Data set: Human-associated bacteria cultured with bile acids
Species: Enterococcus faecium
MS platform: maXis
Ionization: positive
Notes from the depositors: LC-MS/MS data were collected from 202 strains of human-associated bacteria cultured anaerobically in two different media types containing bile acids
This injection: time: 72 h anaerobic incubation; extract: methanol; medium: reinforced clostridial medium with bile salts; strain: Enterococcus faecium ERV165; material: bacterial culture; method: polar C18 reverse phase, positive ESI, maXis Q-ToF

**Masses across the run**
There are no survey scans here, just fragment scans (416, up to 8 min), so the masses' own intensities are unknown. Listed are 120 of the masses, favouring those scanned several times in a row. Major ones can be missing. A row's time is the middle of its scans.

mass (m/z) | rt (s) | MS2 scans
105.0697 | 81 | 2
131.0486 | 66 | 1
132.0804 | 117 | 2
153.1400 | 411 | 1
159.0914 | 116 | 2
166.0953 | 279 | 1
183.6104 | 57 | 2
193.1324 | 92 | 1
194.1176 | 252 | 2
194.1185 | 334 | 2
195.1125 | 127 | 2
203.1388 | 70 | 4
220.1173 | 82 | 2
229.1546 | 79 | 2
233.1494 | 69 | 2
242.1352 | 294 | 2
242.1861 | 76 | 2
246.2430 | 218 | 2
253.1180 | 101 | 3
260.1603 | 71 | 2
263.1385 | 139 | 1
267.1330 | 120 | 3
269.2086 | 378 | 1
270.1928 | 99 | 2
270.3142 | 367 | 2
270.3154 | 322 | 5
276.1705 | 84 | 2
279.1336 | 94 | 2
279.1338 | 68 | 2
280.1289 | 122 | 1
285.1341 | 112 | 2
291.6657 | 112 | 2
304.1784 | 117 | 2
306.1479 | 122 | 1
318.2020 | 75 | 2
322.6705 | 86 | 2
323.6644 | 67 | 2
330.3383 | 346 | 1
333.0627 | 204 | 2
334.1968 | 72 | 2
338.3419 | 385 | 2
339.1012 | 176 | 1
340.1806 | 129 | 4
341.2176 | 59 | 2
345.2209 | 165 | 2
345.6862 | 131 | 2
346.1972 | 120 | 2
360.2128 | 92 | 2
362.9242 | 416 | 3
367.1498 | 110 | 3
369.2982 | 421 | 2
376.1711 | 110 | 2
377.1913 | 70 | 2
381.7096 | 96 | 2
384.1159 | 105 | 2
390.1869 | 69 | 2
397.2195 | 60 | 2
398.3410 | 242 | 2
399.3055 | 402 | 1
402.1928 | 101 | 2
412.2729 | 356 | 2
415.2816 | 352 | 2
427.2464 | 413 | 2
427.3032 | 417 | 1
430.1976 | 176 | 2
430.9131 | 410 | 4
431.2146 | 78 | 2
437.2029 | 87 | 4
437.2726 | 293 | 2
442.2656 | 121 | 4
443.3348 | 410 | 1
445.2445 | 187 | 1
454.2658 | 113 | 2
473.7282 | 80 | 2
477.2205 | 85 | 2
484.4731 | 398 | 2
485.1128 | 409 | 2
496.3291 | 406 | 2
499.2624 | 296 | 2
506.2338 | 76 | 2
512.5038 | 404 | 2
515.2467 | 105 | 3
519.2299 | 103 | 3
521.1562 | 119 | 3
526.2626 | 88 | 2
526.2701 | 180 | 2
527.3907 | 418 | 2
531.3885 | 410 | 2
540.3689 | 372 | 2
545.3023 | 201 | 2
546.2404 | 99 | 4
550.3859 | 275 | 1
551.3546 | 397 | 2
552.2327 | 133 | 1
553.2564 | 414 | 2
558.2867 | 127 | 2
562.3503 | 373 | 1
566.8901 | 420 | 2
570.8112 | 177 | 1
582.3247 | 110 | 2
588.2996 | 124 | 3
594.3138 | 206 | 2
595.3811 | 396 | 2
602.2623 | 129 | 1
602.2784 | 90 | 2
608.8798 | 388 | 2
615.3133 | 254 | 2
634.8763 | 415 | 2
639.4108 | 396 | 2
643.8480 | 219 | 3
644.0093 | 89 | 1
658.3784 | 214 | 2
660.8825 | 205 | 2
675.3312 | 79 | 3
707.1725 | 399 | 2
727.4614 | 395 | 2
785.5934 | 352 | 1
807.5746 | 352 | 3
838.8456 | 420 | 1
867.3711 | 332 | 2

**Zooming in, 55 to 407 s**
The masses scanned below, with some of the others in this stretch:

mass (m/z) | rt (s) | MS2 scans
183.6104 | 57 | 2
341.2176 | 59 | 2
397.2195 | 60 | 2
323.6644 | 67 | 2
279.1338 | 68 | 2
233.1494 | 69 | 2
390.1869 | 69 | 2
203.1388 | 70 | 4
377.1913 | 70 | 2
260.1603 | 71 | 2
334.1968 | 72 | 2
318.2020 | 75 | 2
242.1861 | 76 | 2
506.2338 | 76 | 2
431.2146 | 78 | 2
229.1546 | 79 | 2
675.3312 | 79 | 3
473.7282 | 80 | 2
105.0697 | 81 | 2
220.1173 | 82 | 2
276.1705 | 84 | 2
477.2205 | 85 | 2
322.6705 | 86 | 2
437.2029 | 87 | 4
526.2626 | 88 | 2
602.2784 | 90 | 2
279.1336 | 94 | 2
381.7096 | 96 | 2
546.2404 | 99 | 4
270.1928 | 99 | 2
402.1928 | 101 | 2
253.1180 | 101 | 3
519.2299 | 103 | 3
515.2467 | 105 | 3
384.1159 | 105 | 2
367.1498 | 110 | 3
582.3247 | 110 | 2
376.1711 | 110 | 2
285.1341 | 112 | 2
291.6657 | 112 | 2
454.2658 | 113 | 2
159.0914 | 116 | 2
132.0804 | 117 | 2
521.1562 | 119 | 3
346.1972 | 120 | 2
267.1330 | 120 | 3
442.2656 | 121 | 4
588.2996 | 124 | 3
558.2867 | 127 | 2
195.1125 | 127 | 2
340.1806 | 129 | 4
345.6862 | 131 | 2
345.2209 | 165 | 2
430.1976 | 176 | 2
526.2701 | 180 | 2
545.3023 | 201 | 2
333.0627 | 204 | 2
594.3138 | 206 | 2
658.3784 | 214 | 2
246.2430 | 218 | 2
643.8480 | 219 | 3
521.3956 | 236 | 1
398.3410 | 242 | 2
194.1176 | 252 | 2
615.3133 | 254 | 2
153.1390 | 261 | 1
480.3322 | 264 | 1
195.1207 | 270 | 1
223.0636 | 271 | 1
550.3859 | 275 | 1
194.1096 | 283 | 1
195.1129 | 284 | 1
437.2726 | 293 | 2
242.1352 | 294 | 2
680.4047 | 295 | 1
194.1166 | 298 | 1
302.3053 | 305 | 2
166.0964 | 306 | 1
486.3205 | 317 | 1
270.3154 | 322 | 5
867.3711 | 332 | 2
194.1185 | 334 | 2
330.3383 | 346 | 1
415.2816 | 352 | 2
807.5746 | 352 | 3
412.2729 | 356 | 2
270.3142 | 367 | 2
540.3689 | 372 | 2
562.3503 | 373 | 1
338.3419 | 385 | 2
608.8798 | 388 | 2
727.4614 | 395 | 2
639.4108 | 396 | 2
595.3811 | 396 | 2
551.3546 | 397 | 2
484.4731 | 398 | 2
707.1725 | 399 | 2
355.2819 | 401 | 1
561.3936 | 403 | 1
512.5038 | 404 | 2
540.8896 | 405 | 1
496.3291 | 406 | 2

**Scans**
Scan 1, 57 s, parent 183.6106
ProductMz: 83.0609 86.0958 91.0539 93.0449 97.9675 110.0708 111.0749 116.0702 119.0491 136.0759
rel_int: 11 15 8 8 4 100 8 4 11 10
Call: No formula scored well. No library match.

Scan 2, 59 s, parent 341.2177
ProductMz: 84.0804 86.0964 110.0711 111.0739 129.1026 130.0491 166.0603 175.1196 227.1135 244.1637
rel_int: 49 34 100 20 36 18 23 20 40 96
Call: C16H29N4O4+; most likely C16H28N4O4 as [M+H]+. No structure assigned. A better scan would help confirm this.
Peak formulas, by exact mass:
  m/z 84.0804 C5H10N+
  m/z 86.0964 C5H12N+
  m/z 110.0711 C5H8N3+
  m/z 129.1026 C6H13N2O+
  m/z 130.0491 C5H8NO3+
  m/z 166.0603 C7H8N3O2+ (C9H21NO2 lost)
  m/z 175.1196 C6H15N4O2+ (C10H14O2 lost)
  m/z 227.1135 C9H15N4O3+ (C7H14O lost)
Structure candidates for C16H28N4O4 [M+H]+, most likely first:
  0.18 prolylprolyllysine, NCCCCC(NC(=O)C1CCCN1C(=O)C1CCCN1)C(=O)O
  0.82 something else

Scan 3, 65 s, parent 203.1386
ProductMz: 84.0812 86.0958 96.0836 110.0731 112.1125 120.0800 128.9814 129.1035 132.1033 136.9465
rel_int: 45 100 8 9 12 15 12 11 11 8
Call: C9H19N2O3+; most likely C9H18N2O3 as [M+H]+. No structure assigned.
Peak formulas, by exact mass:
  m/z 84.0812 C5H10N+ (C4H9NO3 lost)
  m/z 86.0958 C5H12N+ (C4H7NO3 lost)
  m/z 112.1125 C7H14N+ (C2H5NO3 lost)
  m/z 120.0800 C8H10N+
Structure candidates for C9H18N2O3 [M+H]+, most likely first:
  0.10 Ala-Ile, CCC(C)C(NC(=O)C(C)N)C(=O)O
  0.06 Leu-ala, CC(C)CC(N)C(=O)NC(C)C(=O)O
  0.84 something else

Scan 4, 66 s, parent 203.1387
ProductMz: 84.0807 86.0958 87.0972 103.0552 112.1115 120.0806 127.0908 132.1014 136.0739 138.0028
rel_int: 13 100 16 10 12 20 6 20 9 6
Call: C9H19N2O3+; most likely C9H18N2O3 as [M+H]+. No structure assigned.
Peak formulas, by exact mass:
  m/z 84.0807 C5H10N+ (C4H9NO3 lost)
  m/z 86.0958 C5H12N+ (C4H7NO3 lost)
  m/z 112.1115 C7H14N+ (C2H5NO3 lost)
  m/z 120.0806 C8H10N+
  m/z 132.1014 C6H14NO2+ (C3H5NO lost)

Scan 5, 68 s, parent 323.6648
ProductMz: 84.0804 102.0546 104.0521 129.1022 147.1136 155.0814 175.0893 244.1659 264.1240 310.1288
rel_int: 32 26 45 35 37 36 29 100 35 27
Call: Fragments with one fitting formula: 102.0546 C4H8NO2+, 84.0804 C5H10N+. No formula scored well. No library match.

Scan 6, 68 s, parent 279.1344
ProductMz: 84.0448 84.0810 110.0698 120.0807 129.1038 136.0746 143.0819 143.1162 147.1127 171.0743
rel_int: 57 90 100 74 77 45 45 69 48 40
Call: Ion formula C14H19N2O4+; adduct and structure open. A better scan would help confirm this.

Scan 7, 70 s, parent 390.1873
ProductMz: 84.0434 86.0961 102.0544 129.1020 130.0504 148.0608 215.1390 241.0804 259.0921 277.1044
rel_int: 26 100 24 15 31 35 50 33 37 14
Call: [M+H]+ of C16H27N3O8; a weak lead is Leu-Glu-Glu, CC(C)CC(N)C(=O)NC(CCC(=O)O)C(=O)NC(CCC(=O)O)C(=O)O or something close to it.
Peak formulas, by exact mass:
  m/z 86.0961 C5H12N+
  m/z 102.0544 C4H8NO2+
  m/z 129.1020 C6H13N2O+
  m/z 130.0504 C5H8NO3+
  m/z 148.0608 C5H10NO4+
  m/z 215.1390 C10H19N2O3+ (C6H9NO5 lost)
  m/z 241.0804 C10H13N2O5+ (C6H15NO3 lost)
  m/z 259.0921 C10H15N2O6+ (C6H13NO2 lost)
  m/z 277.1044 C10H17N2O7+ (C6H11NO lost)
Structure candidates for C16H27N3O8 [M+H]+, most likely first:
  0.40 Leu-Glu-Glu, CC(C)CC(N)C(=O)NC(CCC(=O)O)C(=O)NC(CCC(=O)O)C(=O)O
  0.06 Ile-Glu-Glu, CCC(C)C(N)C(=O)NC(CCC(=O)O)C(=O)NC(CCC(=O)O)C(=O)O
  0.54 something else

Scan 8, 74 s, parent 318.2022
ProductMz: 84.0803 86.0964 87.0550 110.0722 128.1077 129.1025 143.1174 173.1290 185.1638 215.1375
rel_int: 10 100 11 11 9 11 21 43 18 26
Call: C14H28N3O5+; most likely C14H27N3O5 as [M+H]+. No structure assigned.
Peak formulas, by exact mass:
  m/z 84.0803 C5H10N+
  m/z 86.0964 C5H12N+
  m/z 87.0550 C3H7N2O+
  m/z 128.1077 C7H14NO+ (C7H14N2O4 lost)
  m/z 129.1025 C6H13N2O+ (C8H15NO4 lost)
  m/z 143.1174 C7H15N2O+ (C7H13NO4 lost)
  m/z 173.1290 C8H17N2O2+ (C6H11NO3 lost)
  m/z 185.1638 C10H21N2O+ (C4H7NO4 lost)
Structure candidates for C14H27N3O5 [M+H]+, most likely first:
  0.07 Val-Leu-Ser, CC(C)CC(NC(=O)C(N)C(C)C)C(=O)NC(CO)C(=O)O
  0.04 Leu-Ser-Val, CC(C)CC(N)C(=O)NC(CO)C(=O)NC(C(=O)O)C(C)C
  0.04 Ser-Leu-Val, CC(C)CC(NC(=O)C(N)CO)C(=O)NC(C(=O)O)C(C)C
  0.03 Val-Ile-Ser, CCC(C)C(NC(=O)C(N)C(C)C)C(=O)NC(CO)C(=O)O
  0.82 something else

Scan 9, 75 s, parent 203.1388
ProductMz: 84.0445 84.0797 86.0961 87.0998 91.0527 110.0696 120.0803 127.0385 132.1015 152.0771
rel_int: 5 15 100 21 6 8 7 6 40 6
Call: C9H19N2O3+; most likely C9H18N2O3 as [M+H]+. No structure assigned. A better scan would help confirm this.
Peak formulas, by exact mass:
  m/z 84.0445 C4H6NO+ (C5H13NO2 lost)
  m/z 86.0961 C5H12N+ (C4H7NO3 lost)
  m/z 120.0803 C8H10N+
  m/z 132.1015 C6H14NO2+ (C3H5NO lost)
Structure candidates for C9H18N2O3 [M+H]+, most likely first:
  0.13 Ala-Ile, CCC(C)C(NC(=O)C(C)N)C(=O)O
  0.07 Ala-Leu, CC(C)CC(NC(=O)C(C)N)C(=O)O
  0.04 Leu-ala, CC(C)CC(N)C(=O)NC(C)C(=O)O
  0.03 H-Beta-Ala-Leu-OH, CC(C)CC(NC(=O)CCN)C(=O)O
  0.73 something else

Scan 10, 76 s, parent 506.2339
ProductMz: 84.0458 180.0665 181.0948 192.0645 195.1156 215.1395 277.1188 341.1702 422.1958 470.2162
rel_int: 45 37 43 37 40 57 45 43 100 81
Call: Ion formula probably C21H36N3O11+. A better scan would help confirm this.
Peak formulas, by exact mass:
  m/z 180.0665 C9H10NO3+
  m/z 192.0645 C10H10NO3+
  m/z 195.1156 C15H15+
  m/z 215.1395 C10H19N2O3+
  m/z 277.1188 C14H17N2O4+
  m/z 341.1702 C16H25N2O6+ (C5H11NO5 lost)

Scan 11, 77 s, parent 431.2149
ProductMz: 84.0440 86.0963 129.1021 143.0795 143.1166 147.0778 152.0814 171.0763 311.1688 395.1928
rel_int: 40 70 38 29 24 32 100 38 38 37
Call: Losses from the precursor: 2 H2O to 395.1928. Fragments with one fitting formula: 171.0763 C7H11N2O3+, 152.0814 C7H10N3O+, 86.0963 C5H12N+, 84.0440 C4H6NO+. No formula scored well. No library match.

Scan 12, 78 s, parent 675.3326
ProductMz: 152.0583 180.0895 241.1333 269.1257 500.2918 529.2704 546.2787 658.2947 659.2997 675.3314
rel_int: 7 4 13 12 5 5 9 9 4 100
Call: C27H47N8O12+; most likely C27H46N8O12 as [M+H]+. No structure assigned. A better scan would help confirm this.
Peak formulas, by exact mass:
  m/z 152.0583 C7H8N2O2+•
  m/z 180.0895 C9H12N2O2+•
  m/z 241.1333 C15H17N2O+
  m/z 500.2918 C19H42N5O10+ (C8H5N3O2 lost)
  m/z 546.2787 C23H40N5O10+ (C4H7N3O2 lost)
  m/z 675.3314 C27H47N8O12+ (precursor)
Structure candidates for C27H46N8O12 [M+H]+, most likely first:
  0.13 CC(C)CC(NC(=O)C(CCC(=O)O)NC(=O)C(N)CCCN=C(N)N)C(=O)NC(CCC(=O)O)C(=O)NC(CCC(=O)O)C(=O)O
  0.04 CCC(C)C(NC(=O)C(CCC(=O)O)NC(=O)C(N)CCCNC(=N)N)C(=O)NC(CCC(=O)O)C(=O)NC(CCC(=O)O)C(=O)O (in silico)
  0.83 something else

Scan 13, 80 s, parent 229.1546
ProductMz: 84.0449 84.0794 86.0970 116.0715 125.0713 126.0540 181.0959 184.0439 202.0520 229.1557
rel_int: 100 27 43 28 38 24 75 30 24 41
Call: Ion formula probably C11H21N2O3+.

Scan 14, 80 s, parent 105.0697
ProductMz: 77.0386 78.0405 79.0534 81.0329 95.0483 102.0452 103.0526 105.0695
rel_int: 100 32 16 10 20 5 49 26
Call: Ion formula C8H9+; adduct and structure open. A better scan would help confirm this.
Peak formulas, by exact mass:
  m/z 77.0386 C6H5+ (C2H4 lost)
  m/z 79.0534 C6H7+ (C2H2 lost)
  m/z 105.0695 C8H9+ (precursor)

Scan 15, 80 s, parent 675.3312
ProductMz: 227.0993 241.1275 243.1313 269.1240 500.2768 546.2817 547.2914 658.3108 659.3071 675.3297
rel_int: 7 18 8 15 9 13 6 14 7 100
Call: C27H47N8O12+; most likely C27H46N8O12 as [M+H]+. No structure assigned.
Peak formulas, by exact mass:
  m/z 241.1275 C9H21O7+
  m/z 500.2768 C25H36N6O5+•
  m/z 546.2817 C26H38N6O7+•
  m/z 547.2914 C19H43N6O12+ (C8H4N2 lost)
  m/z 675.3297 C27H47N8O12+ (precursor)
Structure candidates for C27H46N8O12 [M+H]+, most likely first:
  0.16 CC(C)CC(NC(=O)C(CCC(=O)O)NC(=O)C(N)CCCN=C(N)N)C(=O)NC(CCC(=O)O)C(=O)NC(CCC(=O)O)C(=O)O
  0.05 CCC(C)C(NC(=O)C(CCC(=O)O)NC(=O)C(N)CCCNC(=N)N)C(=O)NC(CCC(=O)O)C(=O)NC(CCC(=O)O)C(=O)O (in silico)
  0.79 something else

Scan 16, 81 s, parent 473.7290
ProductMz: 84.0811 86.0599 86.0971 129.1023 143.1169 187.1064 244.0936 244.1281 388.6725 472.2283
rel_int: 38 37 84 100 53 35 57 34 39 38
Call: Fragments with one fitting formula: 129.1023 C6H13N2O+, 86.0971 C5H12N+, 86.0599 C4H8NO+, 84.0811 C5H10N+. No formula scored well. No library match.

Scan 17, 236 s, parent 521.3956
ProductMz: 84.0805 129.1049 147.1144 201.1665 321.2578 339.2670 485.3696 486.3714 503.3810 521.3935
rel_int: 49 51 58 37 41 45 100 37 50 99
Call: Ion formula C30H53N2O5+; adduct and structure open.

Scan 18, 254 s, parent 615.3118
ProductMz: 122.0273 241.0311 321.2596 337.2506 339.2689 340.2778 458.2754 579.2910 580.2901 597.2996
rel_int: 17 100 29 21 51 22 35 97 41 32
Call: C30H51N2O7S2+; most likely C30H50N2O7S2 as [M+H]+. No structure assigned.
Peak formulas, by exact mass:
  m/z 122.0273 C3H8NO2S+
  m/z 339.2689 C24H35O+
  m/z 458.2754 C24H44NO3S2+ (C6H7NO4 lost)
  m/z 579.2910 C30H47N2O5S2+ (2 H2O lost)
  m/z 597.2996 C30H49N2O6S2+ (H2O lost)
Structure candidates for C30H50N2O7S2 [M+H]+, most likely first:
  0.23 CC(CCC(=O)NC(CSSCC(N)C(=O)O)C(=O)O)C1CCC2C3CCC4CC(O)CCC4(C)C3CC(O)C12C (in silico)
  0.77 something else

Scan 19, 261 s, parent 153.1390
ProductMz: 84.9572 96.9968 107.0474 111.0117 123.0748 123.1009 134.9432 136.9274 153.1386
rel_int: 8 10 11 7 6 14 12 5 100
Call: Ion formula probably C9H17N2+.

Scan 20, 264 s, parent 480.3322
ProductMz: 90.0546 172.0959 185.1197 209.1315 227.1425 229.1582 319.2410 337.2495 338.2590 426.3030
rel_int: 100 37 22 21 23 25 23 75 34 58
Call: [M+H]+ of C27H45NO6; a weak lead is Ala-CA, CC(NC(=O)CCC(C)C1CCC2C3C(O)CC4CC(O)CCC4(C)C3CC(O)C12C)C(=O)O or something close to it.

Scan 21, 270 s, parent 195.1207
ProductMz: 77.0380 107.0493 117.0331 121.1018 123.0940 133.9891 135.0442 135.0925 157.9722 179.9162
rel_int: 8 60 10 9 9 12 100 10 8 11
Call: Ion formula probably C11H16NO2+. What was isolated is the M+1 isotope of that ion.

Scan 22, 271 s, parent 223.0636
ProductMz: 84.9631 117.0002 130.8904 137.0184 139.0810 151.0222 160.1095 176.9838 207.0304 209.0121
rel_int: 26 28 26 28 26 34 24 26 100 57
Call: Ion formula probably C9H19S3+. A better scan would help confirm this. Much of the strong signal is not assigned to this ion.

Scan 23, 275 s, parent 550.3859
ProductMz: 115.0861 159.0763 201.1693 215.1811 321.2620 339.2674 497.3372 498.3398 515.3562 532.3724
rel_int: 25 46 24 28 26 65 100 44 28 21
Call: [M+H]+ of C30H51N3O6; a weak lead is Citrulline-UDCA, CC(CCC(=O)NC(CCCNC(N)=O)C(=O)O)C1CCC2C3C(O)CC4CC(O)CCC4(C)C3CCC12C or something close to it.
Peak formulas, by exact mass:
  m/z 115.0861 C5H11N2O+
  m/z 159.0763 C6H11N2O3+
  m/z 339.2674 C24H35O+
  m/z 497.3372 C30H45N2O4+ (2 H2O + NH3 lost)
  m/z 532.3724 C30H50N3O5+ (H2O lost)

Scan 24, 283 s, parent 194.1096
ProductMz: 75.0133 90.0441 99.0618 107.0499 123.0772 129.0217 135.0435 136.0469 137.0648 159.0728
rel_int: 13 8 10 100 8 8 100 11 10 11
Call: Losses from the precursor: H2O + NH3 to 159.0728. No formula scored well. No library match.

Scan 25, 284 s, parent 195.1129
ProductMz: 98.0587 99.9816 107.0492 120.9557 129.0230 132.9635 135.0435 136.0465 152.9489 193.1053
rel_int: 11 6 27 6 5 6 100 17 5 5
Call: Ion formula C10H15N2O2+; adduct and structure open. A better scan would help confirm this.
Peak formulas, by exact mass:
  m/z 107.0492 C7H7O+ (C3H8N2O lost)
  m/z 135.0435 C8H7O2+ (C2H8N2 lost)
Structure candidates for C10H14N2O2 [M+H]+, most likely first:
  0.09 4-[(2-aminoethylamino)methyl]benzoic acid, NCCNCc1ccc(C(=O)O)cc1
  0.04 2-aminoethyl 4-(aminomethyl)benzoate, NCCOC(=O)c1ccc(CN)cc1
  0.87 something else

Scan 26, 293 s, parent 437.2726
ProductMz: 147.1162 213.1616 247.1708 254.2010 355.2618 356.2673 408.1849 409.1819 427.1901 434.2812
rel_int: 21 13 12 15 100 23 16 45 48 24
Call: Ion formula probably C25H41O4S+. A better scan would help confirm this. Much of the strong signal is not assigned to this ion.

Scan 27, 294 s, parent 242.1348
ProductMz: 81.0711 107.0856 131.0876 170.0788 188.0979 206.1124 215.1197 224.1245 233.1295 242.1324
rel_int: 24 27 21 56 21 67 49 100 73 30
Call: Losses from the precursor: H2O to 224.1245, 2 H2O to 206.1124. No formula scored well. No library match.

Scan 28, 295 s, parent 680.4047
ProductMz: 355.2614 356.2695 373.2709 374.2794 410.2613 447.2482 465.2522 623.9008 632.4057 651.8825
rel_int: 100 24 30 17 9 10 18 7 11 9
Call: Ion formula probably C36H58NO11+. A better scan would help confirm this.
Peak formulas, by exact mass:
  m/z 355.2614 C24H35O2+
  m/z 356.2695 C24H36O2+•
  m/z 374.2794 C24H38O3+•

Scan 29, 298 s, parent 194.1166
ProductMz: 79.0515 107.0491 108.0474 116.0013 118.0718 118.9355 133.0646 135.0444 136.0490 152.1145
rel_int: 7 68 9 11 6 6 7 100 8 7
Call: Ion formula C11H16NO2+; adduct and structure open. A better scan would help confirm this.
Peak formulas, by exact mass:
  m/z 107.0491 C7H7O+ (C4H9NO lost)
  m/z 133.0646 C9H9O+ (C2H7NO lost)
  m/z 135.0444 C8H7O2+ (C3H9N lost)

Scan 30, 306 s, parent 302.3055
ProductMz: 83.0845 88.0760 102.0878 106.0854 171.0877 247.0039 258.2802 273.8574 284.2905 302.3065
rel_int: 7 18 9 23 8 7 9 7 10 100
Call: Ion formula C18H40NO2+; adduct and structure open.

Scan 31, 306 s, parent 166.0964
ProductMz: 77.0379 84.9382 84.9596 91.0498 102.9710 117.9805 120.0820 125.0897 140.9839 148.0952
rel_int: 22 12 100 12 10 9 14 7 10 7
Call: Ion formula probably C8H12N3O+. A better scan would help confirm this. Much of the strong signal is not assigned to this ion.

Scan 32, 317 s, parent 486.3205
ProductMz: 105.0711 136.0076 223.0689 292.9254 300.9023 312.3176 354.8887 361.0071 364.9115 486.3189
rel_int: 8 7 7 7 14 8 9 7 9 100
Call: Ion formula probably C27H45NNaO5+. Another ion of the same compound would help confirm this.

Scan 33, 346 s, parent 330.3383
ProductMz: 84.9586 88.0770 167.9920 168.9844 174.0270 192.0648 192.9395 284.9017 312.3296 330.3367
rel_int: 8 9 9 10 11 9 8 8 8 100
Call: Ion formula probably C20H44NO2+. A better scan would help confirm this.

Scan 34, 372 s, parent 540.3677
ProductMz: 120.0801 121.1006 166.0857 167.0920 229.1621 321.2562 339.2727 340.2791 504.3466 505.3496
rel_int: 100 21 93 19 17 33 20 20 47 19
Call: C33H50NO5+; most likely C33H49NO5 as [M+H]+. No structure assigned. Likely class: Steroids and steroid derivatives.
Peak formulas, by exact mass:
  m/z 120.0801 C8H10N+
  m/z 121.1006 C9H13+
  m/z 166.0857 C9H12NO2+
  m/z 321.2562 C24H33+
  m/z 504.3466 C33H46NO3+ (2 H2O lost)
Structure candidates for C33H49NO5 [M+H]+, most likely first:
  0.20 Phenylalanine conjugated chenodeoxycholic acid, CC(CCC(=O)NC(Cc1ccccc1)C(=O)O)C1CCC2C3C(O)CC4CC(O)CCC4(C)C3CCC12C
  0.06 Phe-DCA, CC(CCC(=O)NC(Cc1ccccc1)C(=O)O)C1CCC2C3CCC4CC(O)CCC4(C)C3CC(O)C12C
  0.03 COC(=O)C(NC(=O)CCC(C)C1CCC2C3CCC4CC(O)CCC4(C)C3CC(O)C12C)c1ccccc1
  0.71 something else

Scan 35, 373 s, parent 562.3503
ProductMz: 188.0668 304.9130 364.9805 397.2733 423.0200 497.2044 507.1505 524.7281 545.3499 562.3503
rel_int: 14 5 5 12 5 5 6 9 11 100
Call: Elutes with scan 34, and together they fit one molecule, C33H49NO5, as [M+H]+ there and [M+Na]+ here. So this ion is probably C33H49NNaO5+.

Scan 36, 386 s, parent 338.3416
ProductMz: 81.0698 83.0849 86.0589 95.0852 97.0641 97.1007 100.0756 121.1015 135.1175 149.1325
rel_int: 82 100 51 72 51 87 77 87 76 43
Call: C22H44NO+; most likely C22H43NO as [M+H]+. No structure assigned.
Peak formulas, by exact mass:
  m/z 81.0698 C6H9+
  m/z 83.0849 C6H11+
  m/z 95.0852 C7H11+
  m/z 97.0641 C6H9O+
  m/z 97.1007 C7H13+
  m/z 100.0756 C5H10NO+
  m/z 121.1015 C9H13+
  m/z 135.1175 C10H15+
  m/z 149.1325 C11H17+

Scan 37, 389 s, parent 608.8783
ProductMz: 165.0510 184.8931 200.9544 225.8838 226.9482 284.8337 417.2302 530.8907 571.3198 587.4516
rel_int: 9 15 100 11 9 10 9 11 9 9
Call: Reads as inorganic or metal-containing ion. A better scan would help confirm this.

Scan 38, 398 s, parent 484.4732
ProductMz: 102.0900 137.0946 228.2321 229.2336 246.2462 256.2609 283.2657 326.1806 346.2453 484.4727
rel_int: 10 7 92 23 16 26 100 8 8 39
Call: Ion formula probably C30H62NO3+. A better scan would help confirm this.

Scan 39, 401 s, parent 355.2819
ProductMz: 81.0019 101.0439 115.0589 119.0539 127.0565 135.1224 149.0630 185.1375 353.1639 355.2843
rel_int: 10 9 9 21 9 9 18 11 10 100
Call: Ion formula probably C21H39O4+. A better scan would help confirm this.

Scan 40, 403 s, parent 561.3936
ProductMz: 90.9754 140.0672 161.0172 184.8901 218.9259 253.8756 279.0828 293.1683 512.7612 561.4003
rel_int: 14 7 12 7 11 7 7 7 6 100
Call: Ion formula probably C28H58NaO9+. A better scan would help confirm this.

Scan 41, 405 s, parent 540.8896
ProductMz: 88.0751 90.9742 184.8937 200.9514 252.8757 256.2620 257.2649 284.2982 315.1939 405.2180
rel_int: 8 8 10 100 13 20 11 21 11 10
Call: Reads as inorganic or metal-containing ion. A better scan would help confirm this.

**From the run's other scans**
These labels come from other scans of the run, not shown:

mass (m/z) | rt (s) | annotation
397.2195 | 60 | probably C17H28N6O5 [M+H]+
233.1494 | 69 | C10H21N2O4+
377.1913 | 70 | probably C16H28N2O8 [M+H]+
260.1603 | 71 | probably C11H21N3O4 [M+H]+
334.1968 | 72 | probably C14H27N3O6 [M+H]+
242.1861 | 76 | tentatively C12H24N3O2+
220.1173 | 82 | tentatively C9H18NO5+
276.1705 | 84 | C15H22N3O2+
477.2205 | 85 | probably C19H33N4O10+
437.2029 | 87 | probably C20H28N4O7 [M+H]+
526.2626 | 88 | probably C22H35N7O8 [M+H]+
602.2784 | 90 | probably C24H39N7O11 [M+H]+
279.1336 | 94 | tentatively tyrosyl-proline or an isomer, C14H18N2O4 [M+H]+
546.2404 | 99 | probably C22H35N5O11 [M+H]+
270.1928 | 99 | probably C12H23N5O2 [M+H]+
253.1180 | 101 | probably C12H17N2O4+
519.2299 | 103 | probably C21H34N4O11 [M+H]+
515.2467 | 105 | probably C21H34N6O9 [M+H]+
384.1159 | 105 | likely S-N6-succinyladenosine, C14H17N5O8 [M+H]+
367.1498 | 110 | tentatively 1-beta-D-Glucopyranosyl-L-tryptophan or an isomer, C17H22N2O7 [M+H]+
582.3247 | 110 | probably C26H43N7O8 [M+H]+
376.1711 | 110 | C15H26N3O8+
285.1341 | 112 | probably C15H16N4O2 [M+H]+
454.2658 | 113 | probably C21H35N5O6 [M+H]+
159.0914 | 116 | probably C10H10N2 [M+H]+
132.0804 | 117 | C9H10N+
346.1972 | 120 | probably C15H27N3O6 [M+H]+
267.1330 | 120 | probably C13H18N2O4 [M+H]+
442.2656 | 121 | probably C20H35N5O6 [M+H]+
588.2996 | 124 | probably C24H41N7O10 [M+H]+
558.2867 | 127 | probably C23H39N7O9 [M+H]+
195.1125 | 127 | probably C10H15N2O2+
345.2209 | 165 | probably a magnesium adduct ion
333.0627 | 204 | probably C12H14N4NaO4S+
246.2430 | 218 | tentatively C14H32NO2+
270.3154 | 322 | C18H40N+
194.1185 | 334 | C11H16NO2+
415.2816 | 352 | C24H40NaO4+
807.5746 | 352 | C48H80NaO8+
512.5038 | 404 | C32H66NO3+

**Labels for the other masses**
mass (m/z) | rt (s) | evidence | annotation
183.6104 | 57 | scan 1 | unknown
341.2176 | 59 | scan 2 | probably C16H28N4O4 [M+H]+
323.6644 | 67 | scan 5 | unknown
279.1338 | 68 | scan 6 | probably C14H19N2O4+
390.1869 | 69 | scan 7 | tentatively Leu-Glu-Glu or an isomer, C16H27N3O8 [M+H]+
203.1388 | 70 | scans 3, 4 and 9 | probably C9H18N2O3 [M+H]+
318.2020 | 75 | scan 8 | probably C14H27N3O5 [M+H]+
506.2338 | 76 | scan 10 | tentatively C21H36N3O11+
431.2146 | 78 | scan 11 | unknown
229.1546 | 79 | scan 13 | tentatively C11H21N2O3+
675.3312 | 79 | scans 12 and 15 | probably C27H46N8O12 [M+H]+
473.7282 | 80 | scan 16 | unknown
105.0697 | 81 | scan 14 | probably C8H9+
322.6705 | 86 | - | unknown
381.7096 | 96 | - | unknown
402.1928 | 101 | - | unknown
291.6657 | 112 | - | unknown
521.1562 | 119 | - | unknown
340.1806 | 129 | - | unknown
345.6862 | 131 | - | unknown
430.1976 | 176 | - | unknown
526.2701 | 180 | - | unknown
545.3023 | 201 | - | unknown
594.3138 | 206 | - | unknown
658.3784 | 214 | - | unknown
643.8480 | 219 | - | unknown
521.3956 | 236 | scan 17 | probably C30H53N2O5+
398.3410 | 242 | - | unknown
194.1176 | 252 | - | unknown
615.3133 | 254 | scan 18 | probably C30H50N2O7S2 [M+H]+
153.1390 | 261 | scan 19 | tentatively C9H17N2+
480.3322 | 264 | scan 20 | tentatively Ala-CA or an isomer, C27H45NO6 [M+H]+
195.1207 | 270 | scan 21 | perhaps an isotope peak of C11H16NO2+
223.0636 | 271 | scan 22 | tentatively C9H19S3+ (the spectrum may be mixed)
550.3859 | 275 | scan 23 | tentatively Citrulline-UDCA or an isomer, C30H51N3O6 [M+H]+
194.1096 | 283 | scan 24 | unknown
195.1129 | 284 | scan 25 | probably C10H15N2O2+
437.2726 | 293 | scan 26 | tentatively C25H41O4S+ (the spectrum may be mixed)
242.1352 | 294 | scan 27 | unknown
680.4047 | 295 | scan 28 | tentatively C36H58NO11+
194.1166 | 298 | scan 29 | probably C11H16NO2+
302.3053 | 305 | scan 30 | probably C18H40NO2+
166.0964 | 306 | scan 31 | tentatively C8H12N3O+ (the spectrum may be mixed)
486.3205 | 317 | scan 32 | tentatively C27H45NNaO5+
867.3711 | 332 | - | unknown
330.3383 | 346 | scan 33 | tentatively C20H44NO2+
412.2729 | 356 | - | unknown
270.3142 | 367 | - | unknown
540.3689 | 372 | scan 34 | probably C33H49NO5 [M+H]+
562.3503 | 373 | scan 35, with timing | probably [M+Na]+ of the molecule that gives 540.3689 (C33H49NO5)
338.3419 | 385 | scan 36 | probably C22H43NO [M+H]+
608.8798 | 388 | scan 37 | probably an inorganic or metal-containing ion
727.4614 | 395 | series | probably a PEG-type polymer or detergent, one of a series with steps of C2H4O
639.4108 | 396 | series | probably a PEG-type polymer or detergent, one of a series with steps of C2H4O
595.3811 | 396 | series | probably a PEG-type polymer or detergent, one of a series with steps of C2H4O
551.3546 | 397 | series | probably a PEG-type polymer or detergent, one of a series with steps of C2H4O
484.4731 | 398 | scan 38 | tentatively C30H62NO3+
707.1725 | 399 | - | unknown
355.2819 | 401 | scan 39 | tentatively C21H39O4+
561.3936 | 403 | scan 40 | tentatively C28H58NaO9+
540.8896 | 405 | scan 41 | probably an inorganic or metal-containing ion
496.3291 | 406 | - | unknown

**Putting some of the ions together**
- At 372 s, 2 masses probably come from one molecule, C33H49NO5: 540.3689 [M+H]+ and 562.3503 [M+Na]+.